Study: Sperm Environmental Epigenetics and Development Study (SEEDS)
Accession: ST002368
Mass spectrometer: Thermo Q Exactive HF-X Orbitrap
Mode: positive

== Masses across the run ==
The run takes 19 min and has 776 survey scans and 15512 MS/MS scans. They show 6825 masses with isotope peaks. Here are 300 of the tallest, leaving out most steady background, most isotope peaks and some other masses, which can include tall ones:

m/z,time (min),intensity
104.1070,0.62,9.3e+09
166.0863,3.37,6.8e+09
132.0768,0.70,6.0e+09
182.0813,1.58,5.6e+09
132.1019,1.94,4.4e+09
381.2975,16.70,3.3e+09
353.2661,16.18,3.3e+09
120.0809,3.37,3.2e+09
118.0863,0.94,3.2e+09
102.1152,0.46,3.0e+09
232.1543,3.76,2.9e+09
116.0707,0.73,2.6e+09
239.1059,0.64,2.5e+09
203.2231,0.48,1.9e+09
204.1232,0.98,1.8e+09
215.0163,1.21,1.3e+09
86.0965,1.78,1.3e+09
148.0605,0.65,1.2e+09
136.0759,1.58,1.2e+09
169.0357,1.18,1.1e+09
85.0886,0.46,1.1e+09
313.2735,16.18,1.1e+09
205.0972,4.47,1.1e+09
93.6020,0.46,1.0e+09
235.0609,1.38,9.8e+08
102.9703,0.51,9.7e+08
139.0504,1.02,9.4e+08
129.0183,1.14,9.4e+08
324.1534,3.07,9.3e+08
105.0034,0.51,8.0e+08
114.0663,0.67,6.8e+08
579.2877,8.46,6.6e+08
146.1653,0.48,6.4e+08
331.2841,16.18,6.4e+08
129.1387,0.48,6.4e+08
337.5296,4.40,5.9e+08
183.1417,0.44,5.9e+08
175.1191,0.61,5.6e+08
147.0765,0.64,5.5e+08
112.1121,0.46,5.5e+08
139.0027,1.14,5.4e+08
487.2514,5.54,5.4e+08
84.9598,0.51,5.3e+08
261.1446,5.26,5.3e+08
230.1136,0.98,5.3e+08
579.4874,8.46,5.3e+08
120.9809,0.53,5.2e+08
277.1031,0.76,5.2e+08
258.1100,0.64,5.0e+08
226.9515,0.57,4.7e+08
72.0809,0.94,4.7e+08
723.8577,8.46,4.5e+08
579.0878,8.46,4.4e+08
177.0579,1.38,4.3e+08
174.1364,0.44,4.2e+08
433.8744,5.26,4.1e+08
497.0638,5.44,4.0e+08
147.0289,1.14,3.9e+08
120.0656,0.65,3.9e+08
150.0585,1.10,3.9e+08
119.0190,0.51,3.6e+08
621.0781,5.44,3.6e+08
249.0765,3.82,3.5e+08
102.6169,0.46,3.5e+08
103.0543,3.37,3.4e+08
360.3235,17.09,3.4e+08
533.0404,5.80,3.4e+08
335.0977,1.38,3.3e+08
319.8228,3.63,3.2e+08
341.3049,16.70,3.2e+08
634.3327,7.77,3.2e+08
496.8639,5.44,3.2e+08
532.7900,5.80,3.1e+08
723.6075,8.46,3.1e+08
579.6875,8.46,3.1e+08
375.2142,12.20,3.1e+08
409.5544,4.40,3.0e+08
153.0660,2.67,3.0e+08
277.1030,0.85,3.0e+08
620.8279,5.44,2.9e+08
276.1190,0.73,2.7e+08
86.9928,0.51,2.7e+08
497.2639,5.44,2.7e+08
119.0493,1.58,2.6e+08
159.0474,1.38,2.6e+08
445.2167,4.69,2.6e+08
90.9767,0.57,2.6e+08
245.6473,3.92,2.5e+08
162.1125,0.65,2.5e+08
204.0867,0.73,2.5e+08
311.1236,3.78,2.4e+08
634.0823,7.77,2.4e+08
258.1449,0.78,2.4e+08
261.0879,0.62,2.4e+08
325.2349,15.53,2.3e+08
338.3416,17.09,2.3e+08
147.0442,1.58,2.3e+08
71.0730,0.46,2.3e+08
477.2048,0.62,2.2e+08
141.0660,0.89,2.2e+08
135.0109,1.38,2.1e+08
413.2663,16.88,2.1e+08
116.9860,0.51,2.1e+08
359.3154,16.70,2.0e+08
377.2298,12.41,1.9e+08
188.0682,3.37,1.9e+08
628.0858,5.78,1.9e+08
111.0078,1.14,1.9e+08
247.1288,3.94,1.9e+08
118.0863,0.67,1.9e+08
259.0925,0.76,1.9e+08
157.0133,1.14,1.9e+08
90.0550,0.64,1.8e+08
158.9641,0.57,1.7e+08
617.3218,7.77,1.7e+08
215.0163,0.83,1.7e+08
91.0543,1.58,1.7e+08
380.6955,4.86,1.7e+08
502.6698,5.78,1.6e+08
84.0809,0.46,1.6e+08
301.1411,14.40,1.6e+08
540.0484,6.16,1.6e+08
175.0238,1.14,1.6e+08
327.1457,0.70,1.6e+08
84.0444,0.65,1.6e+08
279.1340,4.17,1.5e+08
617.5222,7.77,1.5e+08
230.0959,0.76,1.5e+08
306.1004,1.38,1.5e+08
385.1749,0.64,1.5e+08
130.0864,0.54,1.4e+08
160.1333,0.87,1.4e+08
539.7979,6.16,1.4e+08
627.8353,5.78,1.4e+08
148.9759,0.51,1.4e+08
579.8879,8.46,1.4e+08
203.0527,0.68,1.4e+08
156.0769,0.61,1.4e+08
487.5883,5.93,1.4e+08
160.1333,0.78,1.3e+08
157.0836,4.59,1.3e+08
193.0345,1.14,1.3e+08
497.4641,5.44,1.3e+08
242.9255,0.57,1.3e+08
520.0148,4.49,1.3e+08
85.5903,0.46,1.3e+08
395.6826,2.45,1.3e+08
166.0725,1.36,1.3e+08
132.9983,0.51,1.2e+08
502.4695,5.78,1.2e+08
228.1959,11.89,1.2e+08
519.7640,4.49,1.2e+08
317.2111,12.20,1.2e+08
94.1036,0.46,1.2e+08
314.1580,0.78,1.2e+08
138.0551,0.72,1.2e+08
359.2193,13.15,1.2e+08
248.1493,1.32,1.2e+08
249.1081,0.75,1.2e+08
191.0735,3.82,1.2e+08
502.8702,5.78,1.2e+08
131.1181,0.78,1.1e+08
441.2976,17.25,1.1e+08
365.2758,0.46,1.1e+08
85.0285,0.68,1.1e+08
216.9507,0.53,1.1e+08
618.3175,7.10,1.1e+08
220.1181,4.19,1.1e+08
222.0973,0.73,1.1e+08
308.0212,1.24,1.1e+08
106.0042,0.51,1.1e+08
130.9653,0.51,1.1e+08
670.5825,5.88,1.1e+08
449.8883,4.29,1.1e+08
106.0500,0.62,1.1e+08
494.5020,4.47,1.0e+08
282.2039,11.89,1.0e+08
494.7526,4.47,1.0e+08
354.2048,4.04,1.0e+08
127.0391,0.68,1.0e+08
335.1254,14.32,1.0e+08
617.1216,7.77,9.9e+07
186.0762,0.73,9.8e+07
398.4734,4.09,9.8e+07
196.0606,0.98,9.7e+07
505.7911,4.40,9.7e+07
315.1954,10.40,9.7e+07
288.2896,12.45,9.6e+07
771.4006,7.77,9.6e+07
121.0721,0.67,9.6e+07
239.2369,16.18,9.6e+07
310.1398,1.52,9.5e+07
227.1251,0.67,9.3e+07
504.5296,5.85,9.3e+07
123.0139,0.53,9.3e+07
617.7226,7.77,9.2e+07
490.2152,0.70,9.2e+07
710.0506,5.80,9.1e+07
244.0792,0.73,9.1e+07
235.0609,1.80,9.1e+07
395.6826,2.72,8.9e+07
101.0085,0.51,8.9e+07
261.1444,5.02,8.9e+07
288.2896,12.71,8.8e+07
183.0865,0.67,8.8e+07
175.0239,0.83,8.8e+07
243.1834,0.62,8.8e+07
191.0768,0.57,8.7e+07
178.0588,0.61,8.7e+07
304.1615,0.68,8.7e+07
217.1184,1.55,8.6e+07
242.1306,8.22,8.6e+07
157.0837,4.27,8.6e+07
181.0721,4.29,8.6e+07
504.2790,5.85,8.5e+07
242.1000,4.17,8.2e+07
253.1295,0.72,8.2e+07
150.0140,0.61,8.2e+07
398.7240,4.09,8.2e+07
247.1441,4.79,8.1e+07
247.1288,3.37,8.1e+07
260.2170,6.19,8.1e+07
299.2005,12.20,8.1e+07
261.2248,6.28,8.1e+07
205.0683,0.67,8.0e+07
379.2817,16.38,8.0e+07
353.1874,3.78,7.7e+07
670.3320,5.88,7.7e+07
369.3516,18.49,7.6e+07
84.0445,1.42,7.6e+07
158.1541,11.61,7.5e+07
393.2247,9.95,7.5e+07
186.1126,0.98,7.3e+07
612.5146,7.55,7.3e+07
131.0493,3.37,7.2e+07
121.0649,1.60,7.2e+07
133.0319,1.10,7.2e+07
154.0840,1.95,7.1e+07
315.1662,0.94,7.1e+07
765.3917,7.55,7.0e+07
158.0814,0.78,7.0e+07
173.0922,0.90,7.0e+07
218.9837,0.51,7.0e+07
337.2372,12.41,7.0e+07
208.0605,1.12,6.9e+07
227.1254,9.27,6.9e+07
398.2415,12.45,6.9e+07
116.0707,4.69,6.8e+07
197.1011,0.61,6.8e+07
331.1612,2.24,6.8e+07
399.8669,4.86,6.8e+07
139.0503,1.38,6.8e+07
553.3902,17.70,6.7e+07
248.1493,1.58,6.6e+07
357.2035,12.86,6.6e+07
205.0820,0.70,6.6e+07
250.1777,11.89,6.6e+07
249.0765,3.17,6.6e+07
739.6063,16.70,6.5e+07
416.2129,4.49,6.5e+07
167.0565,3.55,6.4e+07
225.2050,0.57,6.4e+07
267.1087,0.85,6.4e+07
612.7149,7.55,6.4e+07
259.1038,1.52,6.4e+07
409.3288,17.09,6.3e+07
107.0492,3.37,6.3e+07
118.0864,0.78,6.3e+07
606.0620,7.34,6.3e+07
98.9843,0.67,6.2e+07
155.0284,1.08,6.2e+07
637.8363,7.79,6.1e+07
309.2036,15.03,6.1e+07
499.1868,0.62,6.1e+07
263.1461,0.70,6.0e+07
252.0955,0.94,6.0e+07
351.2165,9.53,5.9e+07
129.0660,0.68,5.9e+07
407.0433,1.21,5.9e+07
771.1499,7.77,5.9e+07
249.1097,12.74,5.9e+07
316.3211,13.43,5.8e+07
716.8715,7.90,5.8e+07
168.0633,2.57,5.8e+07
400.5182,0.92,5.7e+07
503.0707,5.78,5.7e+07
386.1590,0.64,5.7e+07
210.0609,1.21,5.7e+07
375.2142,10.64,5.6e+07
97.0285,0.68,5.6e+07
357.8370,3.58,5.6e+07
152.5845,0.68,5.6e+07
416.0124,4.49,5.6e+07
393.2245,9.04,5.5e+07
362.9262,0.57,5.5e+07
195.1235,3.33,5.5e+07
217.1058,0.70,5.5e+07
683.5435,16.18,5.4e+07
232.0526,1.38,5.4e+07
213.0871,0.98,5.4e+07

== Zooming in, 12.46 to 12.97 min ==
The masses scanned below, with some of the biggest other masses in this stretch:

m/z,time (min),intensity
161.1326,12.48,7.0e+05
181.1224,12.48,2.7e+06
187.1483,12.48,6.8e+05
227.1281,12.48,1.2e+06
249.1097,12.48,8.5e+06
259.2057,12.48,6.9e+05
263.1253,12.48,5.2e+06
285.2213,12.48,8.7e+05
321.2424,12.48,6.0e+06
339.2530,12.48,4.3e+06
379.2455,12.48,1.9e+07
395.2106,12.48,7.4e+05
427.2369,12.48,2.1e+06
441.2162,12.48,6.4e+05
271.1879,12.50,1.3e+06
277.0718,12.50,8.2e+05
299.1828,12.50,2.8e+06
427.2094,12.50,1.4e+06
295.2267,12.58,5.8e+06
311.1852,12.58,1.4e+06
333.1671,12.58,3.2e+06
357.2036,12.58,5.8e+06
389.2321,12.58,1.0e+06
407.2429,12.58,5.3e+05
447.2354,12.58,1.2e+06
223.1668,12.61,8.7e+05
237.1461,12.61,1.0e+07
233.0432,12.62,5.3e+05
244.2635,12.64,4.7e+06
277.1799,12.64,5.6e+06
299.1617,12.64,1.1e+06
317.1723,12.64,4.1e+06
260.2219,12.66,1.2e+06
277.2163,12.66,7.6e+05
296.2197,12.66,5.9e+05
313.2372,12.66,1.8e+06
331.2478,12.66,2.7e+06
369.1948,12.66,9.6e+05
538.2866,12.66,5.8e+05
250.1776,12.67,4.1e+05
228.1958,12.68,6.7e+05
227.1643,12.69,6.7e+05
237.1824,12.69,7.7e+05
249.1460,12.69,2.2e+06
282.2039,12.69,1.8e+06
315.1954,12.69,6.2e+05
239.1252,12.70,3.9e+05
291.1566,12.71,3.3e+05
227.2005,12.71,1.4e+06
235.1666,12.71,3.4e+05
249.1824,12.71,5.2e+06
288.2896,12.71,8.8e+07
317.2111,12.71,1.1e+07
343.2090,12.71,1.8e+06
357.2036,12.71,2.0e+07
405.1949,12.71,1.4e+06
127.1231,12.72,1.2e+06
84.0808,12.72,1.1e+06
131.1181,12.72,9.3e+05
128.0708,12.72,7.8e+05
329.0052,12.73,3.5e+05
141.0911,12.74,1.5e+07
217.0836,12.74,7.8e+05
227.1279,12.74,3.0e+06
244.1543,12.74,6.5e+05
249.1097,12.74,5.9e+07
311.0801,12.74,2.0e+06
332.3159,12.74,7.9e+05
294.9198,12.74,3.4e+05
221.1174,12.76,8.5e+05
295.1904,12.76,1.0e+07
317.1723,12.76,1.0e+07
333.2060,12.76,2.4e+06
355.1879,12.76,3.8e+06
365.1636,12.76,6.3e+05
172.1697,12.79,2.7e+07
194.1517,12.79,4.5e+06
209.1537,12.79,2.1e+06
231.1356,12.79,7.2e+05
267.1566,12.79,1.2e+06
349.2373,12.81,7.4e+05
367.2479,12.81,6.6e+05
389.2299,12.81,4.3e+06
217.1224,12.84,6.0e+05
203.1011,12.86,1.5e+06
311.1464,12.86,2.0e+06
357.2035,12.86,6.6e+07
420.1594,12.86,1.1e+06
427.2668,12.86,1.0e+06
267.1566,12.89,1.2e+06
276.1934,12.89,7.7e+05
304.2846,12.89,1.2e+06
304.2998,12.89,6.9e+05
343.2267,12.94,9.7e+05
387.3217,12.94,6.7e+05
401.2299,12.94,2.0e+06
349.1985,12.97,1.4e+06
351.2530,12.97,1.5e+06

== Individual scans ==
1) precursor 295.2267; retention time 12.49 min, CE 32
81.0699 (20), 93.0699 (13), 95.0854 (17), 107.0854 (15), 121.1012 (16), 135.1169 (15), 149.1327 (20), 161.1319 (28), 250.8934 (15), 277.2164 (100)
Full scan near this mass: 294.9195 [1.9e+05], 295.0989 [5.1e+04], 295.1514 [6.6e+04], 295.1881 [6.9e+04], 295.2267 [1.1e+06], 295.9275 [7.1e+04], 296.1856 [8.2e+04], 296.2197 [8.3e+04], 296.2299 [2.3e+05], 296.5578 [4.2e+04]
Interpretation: Composition C18H31O3+; not identified further.
Annotated peaks:
277.2164 C18H29O2+ loss of H2O
161.1319 C12H17+
149.1327 C11H17+
135.1169 C10H15+
121.1012 C9H13+
107.0854 C8H11+
95.0854 C7H11+
93.0699 C7H9+
81.0699 C6H9+

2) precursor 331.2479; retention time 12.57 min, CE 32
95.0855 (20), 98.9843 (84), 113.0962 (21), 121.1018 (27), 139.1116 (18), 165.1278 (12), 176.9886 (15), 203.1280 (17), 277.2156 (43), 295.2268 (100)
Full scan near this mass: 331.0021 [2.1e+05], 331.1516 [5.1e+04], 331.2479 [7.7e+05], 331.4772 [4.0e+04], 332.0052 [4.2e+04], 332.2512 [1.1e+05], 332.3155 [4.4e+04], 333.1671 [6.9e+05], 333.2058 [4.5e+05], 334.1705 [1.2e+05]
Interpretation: C18H35O5+; most likely C18H34O5 as [M+H]+. No structure assigned.
Annotated peaks:
295.2268 C18H31O3+ loss of 2 H2O
277.2156 C18H29O2+ loss of 3 H2O
203.1280 C10H19O4+
165.1278 C11H17O+
139.1116 C9H15O+
121.1018 C9H13+
113.0962 C7H13O+
95.0855 C7H11+

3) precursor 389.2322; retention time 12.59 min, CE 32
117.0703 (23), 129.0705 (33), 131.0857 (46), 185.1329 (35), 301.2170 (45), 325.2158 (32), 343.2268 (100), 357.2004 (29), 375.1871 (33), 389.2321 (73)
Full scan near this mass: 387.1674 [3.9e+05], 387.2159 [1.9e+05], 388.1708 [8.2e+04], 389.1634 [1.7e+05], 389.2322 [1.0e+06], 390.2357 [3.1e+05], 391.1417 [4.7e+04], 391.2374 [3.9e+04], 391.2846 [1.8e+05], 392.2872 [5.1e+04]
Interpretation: Tentative composition C23H33O5+.
Annotated peaks:
389.2321 C23H33O5+ (precursor)
343.2268 C22H31O3+ loss of CH2O2
325.2158 C22H29O2+ loss of CH2O2 + H2O
301.2170 C20H29O2+ loss of C3H4O3
185.1329 C14H17+
131.0857 C10H11+
129.0705 C10H9+
117.0703 C9H9+

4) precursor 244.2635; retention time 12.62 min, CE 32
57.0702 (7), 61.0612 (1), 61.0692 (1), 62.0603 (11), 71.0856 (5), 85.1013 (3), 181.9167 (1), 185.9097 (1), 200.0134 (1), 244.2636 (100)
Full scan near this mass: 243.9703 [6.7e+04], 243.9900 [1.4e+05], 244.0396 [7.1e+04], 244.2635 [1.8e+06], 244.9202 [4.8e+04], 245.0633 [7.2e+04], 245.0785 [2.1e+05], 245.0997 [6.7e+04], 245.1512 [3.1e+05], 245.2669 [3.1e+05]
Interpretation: Composition C15H34NO+; not identified further.
Annotated peaks:
244.2636 C15H34NO+ (precursor)
85.1013 C6H13+
71.0856 C5H11+
62.0603 C2H8NO+
57.0702 C4H9+

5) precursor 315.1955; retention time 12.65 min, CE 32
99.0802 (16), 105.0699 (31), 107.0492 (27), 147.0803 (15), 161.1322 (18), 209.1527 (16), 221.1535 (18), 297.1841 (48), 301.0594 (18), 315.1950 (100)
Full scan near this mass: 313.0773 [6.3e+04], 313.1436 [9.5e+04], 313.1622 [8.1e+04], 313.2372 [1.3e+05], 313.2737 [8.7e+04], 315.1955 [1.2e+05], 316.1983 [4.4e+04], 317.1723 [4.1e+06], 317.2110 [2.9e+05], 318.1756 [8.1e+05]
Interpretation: Composition C20H27O3+; not identified further.
Annotated peaks:
315.1950 C20H27O3+ (precursor)
221.1535 C14H21O2+ loss of C6H6O
161.1322 C12H17+
147.0803 C10H11O+
107.0492 C7H7O+
105.0699 C8H9+
99.0802 C6H11O+
Possible structures for C20H28O4 [M+H-H2O]+ (probability):
CCCCCC(=O)C=CC1C=CC(=O)C1CC=CCCCC(=O)O, p=21%
CCCCCC(O)C(O)C=CC=CC#CC=CC1CCCC(=O)O1, p=7%
something else, p=72%

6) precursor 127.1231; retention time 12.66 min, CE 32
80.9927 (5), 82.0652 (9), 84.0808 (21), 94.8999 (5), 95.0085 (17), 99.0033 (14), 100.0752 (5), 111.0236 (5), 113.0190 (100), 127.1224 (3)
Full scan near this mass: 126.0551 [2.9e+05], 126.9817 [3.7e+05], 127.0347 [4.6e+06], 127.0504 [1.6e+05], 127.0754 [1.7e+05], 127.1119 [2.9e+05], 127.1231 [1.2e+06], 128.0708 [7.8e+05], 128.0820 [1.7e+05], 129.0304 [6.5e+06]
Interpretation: Tentative composition C7H15N2+. This spectrum alone may not be enough to confirm it. Some main peaks are unassigned, so the spectrum may be mixed. The spectrum may be mixed.

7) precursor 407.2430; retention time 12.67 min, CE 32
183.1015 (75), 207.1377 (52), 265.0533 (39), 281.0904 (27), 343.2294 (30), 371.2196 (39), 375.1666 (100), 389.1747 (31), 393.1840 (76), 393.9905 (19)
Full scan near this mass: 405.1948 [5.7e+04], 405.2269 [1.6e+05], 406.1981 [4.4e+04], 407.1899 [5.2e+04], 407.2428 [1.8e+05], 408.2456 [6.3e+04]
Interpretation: Tentative composition C23H35O6+. This scan alone may not settle the call.

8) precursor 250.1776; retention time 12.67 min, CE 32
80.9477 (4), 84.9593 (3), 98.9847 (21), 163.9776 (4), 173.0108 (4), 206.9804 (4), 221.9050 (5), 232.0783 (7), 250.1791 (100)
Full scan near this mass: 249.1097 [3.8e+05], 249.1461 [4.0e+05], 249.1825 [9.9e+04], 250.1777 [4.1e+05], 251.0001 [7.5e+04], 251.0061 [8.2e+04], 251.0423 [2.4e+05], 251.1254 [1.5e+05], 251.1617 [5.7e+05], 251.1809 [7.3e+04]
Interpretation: Composition C13H25NNaO2+; not identified further. Another ion of the same compound would help confirm this.

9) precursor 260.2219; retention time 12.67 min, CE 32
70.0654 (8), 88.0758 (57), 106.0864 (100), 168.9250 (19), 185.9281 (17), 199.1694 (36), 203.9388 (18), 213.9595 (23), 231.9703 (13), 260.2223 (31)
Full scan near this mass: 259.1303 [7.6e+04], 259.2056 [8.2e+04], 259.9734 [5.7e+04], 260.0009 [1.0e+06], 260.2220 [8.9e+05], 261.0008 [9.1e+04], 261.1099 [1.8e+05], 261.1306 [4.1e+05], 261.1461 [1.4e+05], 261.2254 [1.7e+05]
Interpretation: Tentative composition C14H30NO3+. This spectrum alone may not be enough to confirm it. The spectrum may be mixed.
Annotated peaks:
260.2223 C14H30NO3+ (precursor)
199.1694 C12H23O2+ loss of C2H7NO
106.0864 C4H12NO2+
88.0758 C4H10NO+
70.0654 C4H8N+
Possible structures for C14H29NO3 [M+H]+ (probability):
CCCCCCCCCCN(CCO)C(=O)CO (in silico), p=12%
something else, p=88%

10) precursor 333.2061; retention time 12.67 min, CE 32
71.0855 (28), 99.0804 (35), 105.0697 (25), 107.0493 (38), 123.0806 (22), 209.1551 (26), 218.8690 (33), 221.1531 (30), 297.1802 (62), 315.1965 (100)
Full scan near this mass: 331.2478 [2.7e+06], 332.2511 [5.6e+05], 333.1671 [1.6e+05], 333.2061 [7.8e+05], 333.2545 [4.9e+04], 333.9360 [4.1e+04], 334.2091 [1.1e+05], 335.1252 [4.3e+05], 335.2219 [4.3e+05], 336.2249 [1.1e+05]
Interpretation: Composition C20H29O4+; not identified further.
Annotated peaks:
315.1965 C20H27O3+ loss of H2O
221.1531 C14H21O2+
123.0806 C8H11O+
107.0493 C7H7O+
105.0697 C8H9+
99.0804 C6H11O+
71.0855 C5H11+

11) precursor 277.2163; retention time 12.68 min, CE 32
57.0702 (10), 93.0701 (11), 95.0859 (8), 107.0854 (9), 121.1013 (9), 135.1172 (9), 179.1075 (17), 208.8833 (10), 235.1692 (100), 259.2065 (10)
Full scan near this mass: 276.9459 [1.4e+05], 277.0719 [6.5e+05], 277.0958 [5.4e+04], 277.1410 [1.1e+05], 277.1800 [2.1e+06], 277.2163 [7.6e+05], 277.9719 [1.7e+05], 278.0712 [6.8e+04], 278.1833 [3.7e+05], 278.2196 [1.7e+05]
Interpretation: Appears at about the same time as scan 2, which has this ion among its fragments, so it may be a piece broken off in the ion source. Without that clue: Composition C18H29O2+; not identified further.
Annotated peaks:
259.2065 C18H27O+ loss of H2O
235.1692 C15H23O2+ loss of C3H6
179.1075 C11H15O2+ loss of C7H14
135.1172 C10H15+
121.1013 C9H13+
107.0854 C8H11+
95.0859 C7H11+
93.0701 C7H9+
57.0702 C4H9+

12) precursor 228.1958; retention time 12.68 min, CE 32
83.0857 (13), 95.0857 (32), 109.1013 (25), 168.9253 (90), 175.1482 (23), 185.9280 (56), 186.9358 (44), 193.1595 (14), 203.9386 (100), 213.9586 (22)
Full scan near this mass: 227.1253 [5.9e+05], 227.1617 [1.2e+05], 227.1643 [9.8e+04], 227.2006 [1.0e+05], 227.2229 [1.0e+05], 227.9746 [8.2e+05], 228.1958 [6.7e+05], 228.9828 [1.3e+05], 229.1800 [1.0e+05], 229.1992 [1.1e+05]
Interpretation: Tentative composition C13H26NO2+. This spectrum alone may not be enough to confirm it. Some main peaks are unassigned, so the spectrum may be mixed. The spectrum may be mixed.

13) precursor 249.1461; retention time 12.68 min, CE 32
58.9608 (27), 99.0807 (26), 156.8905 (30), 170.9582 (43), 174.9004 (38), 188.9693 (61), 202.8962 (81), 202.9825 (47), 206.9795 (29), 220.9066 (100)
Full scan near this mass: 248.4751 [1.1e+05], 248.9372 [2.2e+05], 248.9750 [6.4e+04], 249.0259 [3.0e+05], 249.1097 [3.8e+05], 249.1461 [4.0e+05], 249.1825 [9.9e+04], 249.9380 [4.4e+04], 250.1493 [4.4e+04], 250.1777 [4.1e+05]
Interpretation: Composition C13H22NaO3+; not identified further. Another ion of the same compound would help confirm this. The spectrum may be mixed.

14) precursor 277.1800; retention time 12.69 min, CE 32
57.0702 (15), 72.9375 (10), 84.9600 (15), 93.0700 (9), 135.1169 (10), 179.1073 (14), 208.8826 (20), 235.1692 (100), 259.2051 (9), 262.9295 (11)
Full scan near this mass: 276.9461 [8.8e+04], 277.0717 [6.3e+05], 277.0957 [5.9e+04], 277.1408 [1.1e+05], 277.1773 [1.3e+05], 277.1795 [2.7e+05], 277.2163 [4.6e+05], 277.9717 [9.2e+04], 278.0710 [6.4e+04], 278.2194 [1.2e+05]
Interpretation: Neutral losses: C2H2O to 235.1692. Low-mass fragments fit 135.1169 C10H15+, 93.0700 C7H9+, 57.0702 C4H9+. Tentative formulas, best first: C17H25O3+, score 0.41. The spectrum may be mixed.

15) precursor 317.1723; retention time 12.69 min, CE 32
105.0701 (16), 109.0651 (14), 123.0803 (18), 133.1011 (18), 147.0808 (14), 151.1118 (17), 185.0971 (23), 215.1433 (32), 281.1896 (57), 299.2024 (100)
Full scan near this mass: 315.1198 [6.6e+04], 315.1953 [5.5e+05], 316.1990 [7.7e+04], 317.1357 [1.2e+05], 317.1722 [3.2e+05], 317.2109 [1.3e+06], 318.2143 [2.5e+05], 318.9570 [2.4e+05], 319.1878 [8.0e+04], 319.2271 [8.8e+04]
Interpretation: Tentative composition C17H26NaO4+. This scan alone may not settle the call. The spectrum may be mixed.
Annotated peaks:
215.1433 C15H19O+
151.1118 C10H15O+
147.0808 C10H11O+
133.1011 C10H13+
123.0803 C8H11O+
109.0651 C7H9O+
105.0701 C8H9+

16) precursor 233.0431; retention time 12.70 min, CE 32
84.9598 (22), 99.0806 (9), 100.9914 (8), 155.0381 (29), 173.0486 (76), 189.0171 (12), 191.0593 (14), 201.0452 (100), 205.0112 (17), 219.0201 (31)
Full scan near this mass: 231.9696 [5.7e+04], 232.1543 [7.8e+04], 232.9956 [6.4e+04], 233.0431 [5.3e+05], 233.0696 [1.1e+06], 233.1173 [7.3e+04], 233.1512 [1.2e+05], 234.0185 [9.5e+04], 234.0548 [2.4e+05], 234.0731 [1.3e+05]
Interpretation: Not annotated. The spectrum may be mixed.

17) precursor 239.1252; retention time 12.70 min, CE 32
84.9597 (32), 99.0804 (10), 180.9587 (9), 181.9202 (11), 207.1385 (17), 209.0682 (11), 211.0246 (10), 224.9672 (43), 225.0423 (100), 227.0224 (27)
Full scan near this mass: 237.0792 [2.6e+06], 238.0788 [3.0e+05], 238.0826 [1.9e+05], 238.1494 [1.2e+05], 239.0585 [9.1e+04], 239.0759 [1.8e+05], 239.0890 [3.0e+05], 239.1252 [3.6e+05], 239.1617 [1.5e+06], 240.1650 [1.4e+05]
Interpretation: Reads as siloxane background ion. The spectrum may be mixed.

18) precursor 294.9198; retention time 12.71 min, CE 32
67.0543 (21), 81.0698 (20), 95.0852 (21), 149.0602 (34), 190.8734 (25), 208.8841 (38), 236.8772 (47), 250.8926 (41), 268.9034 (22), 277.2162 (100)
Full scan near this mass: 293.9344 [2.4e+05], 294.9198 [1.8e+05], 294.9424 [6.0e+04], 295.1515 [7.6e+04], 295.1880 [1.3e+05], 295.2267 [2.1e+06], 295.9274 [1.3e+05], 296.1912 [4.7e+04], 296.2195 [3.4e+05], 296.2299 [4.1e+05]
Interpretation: Low-mass fragments fit 81.0698 C6H9+, 67.0543 C5H7+. The spectrum may be mixed.

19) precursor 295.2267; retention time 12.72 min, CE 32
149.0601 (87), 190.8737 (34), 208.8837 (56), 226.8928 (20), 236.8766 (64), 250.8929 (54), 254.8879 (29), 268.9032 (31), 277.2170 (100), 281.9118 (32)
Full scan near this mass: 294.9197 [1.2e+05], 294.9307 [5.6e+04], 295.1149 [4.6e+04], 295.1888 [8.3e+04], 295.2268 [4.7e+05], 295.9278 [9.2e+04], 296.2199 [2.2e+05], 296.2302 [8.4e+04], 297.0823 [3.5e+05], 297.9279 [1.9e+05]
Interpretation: Neutral losses: H2O to 277.2170.

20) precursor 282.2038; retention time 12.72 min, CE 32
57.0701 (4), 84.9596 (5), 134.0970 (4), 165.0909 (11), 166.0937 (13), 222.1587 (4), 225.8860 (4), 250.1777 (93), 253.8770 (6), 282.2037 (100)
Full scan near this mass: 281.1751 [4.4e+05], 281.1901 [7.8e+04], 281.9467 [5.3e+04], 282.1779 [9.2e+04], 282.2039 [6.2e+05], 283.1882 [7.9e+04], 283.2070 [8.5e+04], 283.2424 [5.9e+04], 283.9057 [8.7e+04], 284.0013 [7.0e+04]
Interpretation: Neutral losses: CH4O to 250.1777.

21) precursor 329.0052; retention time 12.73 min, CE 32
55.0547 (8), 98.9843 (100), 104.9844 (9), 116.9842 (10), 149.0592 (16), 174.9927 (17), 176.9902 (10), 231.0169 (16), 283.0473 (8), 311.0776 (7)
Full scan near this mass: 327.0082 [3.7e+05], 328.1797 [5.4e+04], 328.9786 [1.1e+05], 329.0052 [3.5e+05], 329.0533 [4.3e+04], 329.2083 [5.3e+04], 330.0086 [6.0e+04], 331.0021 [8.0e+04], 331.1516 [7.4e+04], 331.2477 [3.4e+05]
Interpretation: Tentative composition C9H19Cl3O4P+. What was isolated is the M+2 isotope of that ion.

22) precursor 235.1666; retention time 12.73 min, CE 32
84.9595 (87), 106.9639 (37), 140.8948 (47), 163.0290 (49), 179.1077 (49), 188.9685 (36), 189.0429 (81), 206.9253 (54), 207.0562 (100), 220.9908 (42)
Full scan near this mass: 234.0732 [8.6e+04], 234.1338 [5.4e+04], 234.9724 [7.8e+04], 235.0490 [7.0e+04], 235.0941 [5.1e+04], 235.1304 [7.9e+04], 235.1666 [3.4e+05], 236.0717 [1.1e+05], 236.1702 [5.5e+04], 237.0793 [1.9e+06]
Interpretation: Unassigned.

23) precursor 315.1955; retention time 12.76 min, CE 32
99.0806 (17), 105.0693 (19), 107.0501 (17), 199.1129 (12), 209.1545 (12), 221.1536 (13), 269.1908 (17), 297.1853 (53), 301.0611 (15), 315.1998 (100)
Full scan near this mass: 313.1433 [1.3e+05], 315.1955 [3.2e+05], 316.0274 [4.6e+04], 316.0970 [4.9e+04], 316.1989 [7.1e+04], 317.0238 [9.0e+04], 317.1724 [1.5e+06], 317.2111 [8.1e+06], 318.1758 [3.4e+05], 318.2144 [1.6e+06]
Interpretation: Neutral losses: H2O to 297.1853, CH2O2 to 269.1908. Low-mass fragments fit 99.0806 C6H11O+.

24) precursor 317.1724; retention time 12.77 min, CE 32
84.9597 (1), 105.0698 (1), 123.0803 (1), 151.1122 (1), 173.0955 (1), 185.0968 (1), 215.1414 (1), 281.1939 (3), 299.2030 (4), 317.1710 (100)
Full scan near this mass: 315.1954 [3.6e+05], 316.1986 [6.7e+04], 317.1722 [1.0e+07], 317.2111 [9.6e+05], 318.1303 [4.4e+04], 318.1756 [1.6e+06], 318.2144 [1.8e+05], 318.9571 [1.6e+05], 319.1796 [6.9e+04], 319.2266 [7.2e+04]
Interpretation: Tentative composition C17H26NaO4+. This scan alone may not settle the call.

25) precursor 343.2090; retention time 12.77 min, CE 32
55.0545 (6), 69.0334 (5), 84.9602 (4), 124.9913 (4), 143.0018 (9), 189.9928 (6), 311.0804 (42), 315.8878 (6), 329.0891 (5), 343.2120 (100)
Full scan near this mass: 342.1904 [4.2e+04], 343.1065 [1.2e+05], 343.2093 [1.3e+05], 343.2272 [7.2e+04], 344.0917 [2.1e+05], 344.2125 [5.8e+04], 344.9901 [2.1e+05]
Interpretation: Low-mass fragments fit 69.0334 C4H5O+, 55.0545 C4H7+. The spectrum may be mixed.

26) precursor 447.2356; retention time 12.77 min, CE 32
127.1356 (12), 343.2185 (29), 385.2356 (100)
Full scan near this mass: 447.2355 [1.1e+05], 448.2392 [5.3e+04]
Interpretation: Tentative composition C23H36NaO7+.
Annotated peaks:
385.2356 C22H34NaO4+ loss of CH2O3

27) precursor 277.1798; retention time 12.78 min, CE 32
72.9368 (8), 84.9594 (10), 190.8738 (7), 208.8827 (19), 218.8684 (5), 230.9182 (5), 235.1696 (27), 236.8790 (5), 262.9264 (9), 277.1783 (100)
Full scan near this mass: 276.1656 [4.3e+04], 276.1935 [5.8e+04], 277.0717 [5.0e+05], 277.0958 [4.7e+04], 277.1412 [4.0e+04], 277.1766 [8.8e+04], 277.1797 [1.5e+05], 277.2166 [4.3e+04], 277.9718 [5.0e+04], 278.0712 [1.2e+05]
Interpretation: Neutral losses: C2H2O to 235.1696. The spectrum may be mixed.

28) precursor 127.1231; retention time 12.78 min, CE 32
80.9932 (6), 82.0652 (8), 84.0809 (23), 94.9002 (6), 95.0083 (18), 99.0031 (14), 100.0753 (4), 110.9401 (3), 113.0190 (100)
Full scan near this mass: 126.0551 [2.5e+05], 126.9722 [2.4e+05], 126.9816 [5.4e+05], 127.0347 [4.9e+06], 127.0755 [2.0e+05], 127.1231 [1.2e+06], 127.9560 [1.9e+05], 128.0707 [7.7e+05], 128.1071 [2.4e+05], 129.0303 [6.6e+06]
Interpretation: Tentative composition C7H15N2+. This spectrum alone may not be enough to confirm it. Some main peaks are unassigned, so the spectrum may be mixed. The spectrum may be mixed.

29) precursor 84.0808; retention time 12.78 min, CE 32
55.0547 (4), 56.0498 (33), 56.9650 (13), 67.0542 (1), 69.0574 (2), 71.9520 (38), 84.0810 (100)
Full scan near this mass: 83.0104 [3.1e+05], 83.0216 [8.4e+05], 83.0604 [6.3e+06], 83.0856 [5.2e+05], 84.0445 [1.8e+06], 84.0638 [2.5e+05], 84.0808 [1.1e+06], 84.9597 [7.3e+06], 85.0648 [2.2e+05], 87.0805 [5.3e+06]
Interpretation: Composition C5H10N+; not identified further. This scan alone may not settle the call. The spectrum may be mixed.

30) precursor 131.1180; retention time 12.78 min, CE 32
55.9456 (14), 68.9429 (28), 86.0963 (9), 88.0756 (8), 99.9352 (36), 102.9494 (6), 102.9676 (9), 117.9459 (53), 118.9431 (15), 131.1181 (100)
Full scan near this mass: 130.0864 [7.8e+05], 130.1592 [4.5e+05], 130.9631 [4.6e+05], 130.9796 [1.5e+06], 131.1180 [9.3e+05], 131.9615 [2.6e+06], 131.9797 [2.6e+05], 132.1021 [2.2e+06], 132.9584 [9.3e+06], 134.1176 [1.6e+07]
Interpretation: Reads as inorganic or metal-containing ion. The spectrum may be mixed.

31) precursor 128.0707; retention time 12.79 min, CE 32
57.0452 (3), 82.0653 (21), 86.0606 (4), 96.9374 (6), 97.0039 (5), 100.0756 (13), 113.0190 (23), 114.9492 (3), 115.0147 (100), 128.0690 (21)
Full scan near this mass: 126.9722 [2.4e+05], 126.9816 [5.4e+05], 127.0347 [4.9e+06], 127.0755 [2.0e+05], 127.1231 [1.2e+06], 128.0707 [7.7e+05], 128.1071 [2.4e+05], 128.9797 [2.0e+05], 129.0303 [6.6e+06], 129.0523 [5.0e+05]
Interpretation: Composition C6H10NO2+; not identified further. This scan alone may not settle the call. Some main peaks are unassigned, so the spectrum may be mixed. The spectrum may be mixed.

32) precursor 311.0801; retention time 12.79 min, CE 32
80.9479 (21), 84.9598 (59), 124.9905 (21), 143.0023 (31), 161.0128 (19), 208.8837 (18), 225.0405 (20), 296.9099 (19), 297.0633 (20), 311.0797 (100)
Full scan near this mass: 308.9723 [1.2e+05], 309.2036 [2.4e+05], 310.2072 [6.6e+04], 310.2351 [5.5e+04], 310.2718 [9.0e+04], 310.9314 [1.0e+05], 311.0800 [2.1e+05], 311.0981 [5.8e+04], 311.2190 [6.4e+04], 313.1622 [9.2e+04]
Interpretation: Unassigned. The spectrum may be mixed.

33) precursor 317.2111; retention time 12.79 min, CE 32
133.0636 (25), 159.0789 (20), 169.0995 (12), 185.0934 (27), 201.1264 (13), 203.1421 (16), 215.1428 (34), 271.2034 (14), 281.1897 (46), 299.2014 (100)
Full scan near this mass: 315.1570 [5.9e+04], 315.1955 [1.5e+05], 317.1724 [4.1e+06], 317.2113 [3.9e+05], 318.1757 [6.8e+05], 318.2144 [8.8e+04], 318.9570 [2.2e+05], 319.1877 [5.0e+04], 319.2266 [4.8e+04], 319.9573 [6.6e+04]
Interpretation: Composition C20H29O3+; not identified further. The spectrum may be mixed.

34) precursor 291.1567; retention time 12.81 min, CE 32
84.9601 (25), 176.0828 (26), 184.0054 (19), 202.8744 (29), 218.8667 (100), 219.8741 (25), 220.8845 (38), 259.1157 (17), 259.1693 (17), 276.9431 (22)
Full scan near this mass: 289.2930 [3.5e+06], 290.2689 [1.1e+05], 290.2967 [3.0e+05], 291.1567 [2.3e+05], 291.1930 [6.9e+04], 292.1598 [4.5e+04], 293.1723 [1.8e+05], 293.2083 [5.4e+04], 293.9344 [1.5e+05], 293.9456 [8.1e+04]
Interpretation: Reads as inorganic or metal-containing ion.

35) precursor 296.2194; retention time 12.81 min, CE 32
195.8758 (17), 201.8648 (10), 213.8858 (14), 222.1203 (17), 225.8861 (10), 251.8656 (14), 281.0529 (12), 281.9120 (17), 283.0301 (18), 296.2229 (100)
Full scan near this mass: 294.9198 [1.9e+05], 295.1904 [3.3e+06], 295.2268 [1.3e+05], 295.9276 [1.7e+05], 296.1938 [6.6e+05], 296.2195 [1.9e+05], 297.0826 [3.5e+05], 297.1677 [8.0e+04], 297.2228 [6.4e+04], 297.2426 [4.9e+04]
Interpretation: Reads as inorganic or metal-containing ion. The spectrum may be mixed.

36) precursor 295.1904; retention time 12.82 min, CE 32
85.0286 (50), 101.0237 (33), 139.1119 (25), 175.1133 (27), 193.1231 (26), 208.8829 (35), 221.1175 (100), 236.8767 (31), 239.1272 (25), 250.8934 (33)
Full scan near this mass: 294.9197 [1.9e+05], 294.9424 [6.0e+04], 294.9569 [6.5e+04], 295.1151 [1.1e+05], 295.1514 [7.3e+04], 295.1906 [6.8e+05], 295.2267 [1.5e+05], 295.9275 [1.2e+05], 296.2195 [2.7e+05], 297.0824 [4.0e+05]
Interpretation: C17H27O4+; most likely C17H26O4 as [M+H]+. No structure assigned. The spectrum may be mixed.
Annotated peaks:
239.1272 C13H19O4+ loss of C4H8
221.1175 C13H17O3+ loss of C4H10O
193.1231 C12H17O2+
139.1119 C9H15O+
101.0237 C4H5O3+
85.0286 C4H5O2+

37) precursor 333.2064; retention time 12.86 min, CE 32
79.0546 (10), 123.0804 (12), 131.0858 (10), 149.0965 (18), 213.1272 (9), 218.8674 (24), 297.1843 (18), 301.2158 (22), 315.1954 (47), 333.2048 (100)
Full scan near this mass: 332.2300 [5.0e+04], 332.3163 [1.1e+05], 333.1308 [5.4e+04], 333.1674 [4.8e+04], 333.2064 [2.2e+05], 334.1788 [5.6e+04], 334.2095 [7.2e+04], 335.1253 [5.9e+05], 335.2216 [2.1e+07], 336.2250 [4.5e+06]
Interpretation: Composition C20H29O4+; not identified further.
Annotated peaks:
333.2048 C20H29O4+ (precursor)
315.1954 C20H27O3+ loss of H2O
297.1843 C20H25O2+ loss of 2 H2O
213.1272 C15H17O+
149.0965 C10H13O+
131.0858 C10H11+
123.0804 C8H11O+
79.0546 C6H7+

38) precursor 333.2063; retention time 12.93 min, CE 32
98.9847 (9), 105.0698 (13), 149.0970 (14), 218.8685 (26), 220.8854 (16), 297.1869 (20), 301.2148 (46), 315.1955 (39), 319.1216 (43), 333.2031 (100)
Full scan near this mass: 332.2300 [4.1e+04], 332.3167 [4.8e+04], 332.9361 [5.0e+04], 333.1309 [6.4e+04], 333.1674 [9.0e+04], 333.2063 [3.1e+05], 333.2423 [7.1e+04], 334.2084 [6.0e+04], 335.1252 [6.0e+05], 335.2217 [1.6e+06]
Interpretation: Neutral losses: H2O to 315.1955. Low-mass fragments fit 105.0698 C8H9+.

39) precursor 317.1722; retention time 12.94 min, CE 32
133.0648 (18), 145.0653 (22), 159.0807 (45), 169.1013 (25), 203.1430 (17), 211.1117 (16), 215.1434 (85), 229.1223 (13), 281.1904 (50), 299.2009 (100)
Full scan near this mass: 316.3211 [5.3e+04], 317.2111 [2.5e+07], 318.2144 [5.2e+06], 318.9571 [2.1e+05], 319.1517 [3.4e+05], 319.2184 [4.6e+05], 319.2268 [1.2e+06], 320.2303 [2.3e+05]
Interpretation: Elutes with scan 36, and the two masses fit one molecule, C17H26O4, as [M+H]+ there and [M+Na]+ here. The ion is then C17H26NaO4+.
Annotated peaks:
229.1223 C15H17O2+
215.1434 C15H19O+
211.1117 C15H15O+
203.1430 C14H19O+
169.1013 C13H13+
159.0807 C11H11O+
145.0653 C10H9O+
133.0648 C9H9O+

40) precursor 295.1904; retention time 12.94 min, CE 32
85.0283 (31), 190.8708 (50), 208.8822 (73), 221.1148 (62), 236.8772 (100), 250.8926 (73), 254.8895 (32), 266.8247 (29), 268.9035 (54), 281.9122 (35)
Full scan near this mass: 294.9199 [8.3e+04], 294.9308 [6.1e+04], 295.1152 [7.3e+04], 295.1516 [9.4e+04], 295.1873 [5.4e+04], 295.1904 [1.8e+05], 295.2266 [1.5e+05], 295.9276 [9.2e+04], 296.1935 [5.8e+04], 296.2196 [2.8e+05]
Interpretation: Composition C17H27O4+; not identified further. This scan alone may not settle the call. Some main peaks are unassigned, so the spectrum may be mixed. The spectrum may be mixed.

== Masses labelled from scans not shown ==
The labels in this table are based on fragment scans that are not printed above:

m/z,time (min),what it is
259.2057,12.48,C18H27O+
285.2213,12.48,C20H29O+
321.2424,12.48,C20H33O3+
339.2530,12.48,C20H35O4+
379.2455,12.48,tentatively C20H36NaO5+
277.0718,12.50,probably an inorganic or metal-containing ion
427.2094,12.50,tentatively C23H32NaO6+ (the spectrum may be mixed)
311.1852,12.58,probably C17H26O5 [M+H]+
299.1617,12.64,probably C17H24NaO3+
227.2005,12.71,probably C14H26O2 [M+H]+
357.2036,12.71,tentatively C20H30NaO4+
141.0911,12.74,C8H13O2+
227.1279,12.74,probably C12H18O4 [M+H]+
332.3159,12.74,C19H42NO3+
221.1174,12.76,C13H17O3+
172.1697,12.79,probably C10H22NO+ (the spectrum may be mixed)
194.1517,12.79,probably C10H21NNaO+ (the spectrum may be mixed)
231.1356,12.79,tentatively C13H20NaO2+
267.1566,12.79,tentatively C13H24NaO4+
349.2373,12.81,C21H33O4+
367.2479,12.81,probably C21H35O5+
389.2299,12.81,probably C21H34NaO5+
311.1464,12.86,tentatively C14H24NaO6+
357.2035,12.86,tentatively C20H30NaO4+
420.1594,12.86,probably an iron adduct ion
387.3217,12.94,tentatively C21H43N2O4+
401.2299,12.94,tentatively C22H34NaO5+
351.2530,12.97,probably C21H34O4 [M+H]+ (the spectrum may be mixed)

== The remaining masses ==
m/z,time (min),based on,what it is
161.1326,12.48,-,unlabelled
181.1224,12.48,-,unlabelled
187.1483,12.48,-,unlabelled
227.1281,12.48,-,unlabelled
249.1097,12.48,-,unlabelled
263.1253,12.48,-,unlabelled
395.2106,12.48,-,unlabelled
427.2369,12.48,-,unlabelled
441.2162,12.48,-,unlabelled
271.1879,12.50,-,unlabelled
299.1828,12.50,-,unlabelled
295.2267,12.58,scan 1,C18H31O3+
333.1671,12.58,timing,probably [M+Na]+ of the molecule that gives 311.1852 (C17H26O5)
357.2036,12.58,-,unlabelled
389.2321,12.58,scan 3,tentatively C23H33O5+
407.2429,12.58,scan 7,tentatively C23H35O6+
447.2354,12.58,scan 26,tentatively C23H36NaO7+
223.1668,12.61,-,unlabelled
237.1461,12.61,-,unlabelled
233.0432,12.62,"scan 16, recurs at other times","unlabelled (perhaps background, or a peak's tail)"
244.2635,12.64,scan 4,C15H34NO+
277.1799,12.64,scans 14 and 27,unlabelled
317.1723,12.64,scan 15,tentatively C17H26NaO4+ (the spectrum may be mixed)
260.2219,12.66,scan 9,tentatively C14H30NO3+ (the spectrum may be mixed)
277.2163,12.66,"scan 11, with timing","C18H29O2+, probably an in-source fragment of the molecule that gives 331.2478 (C18H34O5)"
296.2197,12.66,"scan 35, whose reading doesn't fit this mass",unlabelled
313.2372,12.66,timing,probably [M+H-H2O]+ of the molecule that gives 331.2478 (C18H34O5)
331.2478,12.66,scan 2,probably C18H34O5 [M+H]+
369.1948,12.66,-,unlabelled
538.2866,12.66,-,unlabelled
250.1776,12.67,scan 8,probably C13H25NNaO2+
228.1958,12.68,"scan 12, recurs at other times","tentatively C13H26NO2+ (the spectrum may be mixed) (perhaps background, or a peak's tail)"
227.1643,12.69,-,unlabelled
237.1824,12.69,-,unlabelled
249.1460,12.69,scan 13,probably C13H22NaO3+ (the spectrum may be mixed)
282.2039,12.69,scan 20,unlabelled
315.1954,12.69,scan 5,C20H27O3+
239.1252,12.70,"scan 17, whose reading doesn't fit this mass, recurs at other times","unlabelled (perhaps background, or a peak's tail)"
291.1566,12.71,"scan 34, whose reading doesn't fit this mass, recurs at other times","unlabelled (perhaps background, or a peak's tail)"
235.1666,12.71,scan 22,unlabelled
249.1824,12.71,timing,probably [M+Na]+ of the molecule that gives 227.2005 (C14H26O2)
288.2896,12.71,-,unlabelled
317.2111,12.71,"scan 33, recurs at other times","probably C20H29O3+ (the spectrum may be mixed) (perhaps background, or a peak's tail)"
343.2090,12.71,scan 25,unlabelled
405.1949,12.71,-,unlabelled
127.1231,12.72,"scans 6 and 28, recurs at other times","tentatively C7H15N2+ (the spectrum may be mixed) (perhaps background, or a peak's tail)"
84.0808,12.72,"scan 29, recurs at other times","probably C5H10N+ (the spectrum may be mixed) (perhaps background, or a peak's tail)"
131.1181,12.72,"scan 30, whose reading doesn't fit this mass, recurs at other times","unlabelled (perhaps background, or a peak's tail)"
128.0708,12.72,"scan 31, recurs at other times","probably C6H10NO2+ (the spectrum may be mixed) (perhaps background, or a peak's tail)"
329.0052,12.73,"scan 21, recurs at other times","perhaps an isotope peak of C9H19Cl3O4P+ (perhaps background, or a peak's tail)"
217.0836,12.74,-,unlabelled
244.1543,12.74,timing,probably [M+NH4]+ of the molecule that gives 227.1279 (C12H18O4)
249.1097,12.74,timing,probably [M+Na]+ of the molecule that gives 227.1279 (C12H18O4)
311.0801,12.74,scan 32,unlabelled
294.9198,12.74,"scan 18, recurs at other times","unlabelled (perhaps background, or a peak's tail)"
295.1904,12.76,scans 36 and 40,probably C17H26O4 [M+H]+ (the spectrum may be mixed)
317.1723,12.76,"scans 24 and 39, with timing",probably [M+Na]+ of the molecule that gives 295.1904 (C17H26O4)
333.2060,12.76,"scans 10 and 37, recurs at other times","C20H29O4+ (perhaps background, or a peak's tail)"
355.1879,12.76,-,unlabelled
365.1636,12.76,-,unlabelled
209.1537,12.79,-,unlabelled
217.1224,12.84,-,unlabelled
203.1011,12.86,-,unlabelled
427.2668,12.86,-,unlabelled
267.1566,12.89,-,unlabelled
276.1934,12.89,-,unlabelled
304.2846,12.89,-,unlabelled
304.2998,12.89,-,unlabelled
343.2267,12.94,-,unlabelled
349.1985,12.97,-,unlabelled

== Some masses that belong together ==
- At 12.58 min, 2 masses probably come from one molecule, C17H26O5: 311.1852 [M+H]+ and 333.1671 [M+Na]+.
- At 12.66 min, 3 masses probably come from one molecule, C18H34O5: 331.2478 [M+H]+, 313.2372 [M+H-H2O]+ and 277.2163 fragment.
- At 12.71 min, 2 masses probably come from one molecule, C14H26O2: 227.2005 [M+H]+ and 249.1824 [M+Na]+.
- At 12.74 min, 3 masses probably come from one molecule, C12H18O4: 227.1279 [M+H]+, 249.1097 [M+Na]+ and 244.1543 [M+NH4]+.
- At 12.76 min, 2 masses probably come from one molecule, C17H26O4: 295.1904 [M+H]+ and 317.1723 [M+Na]+.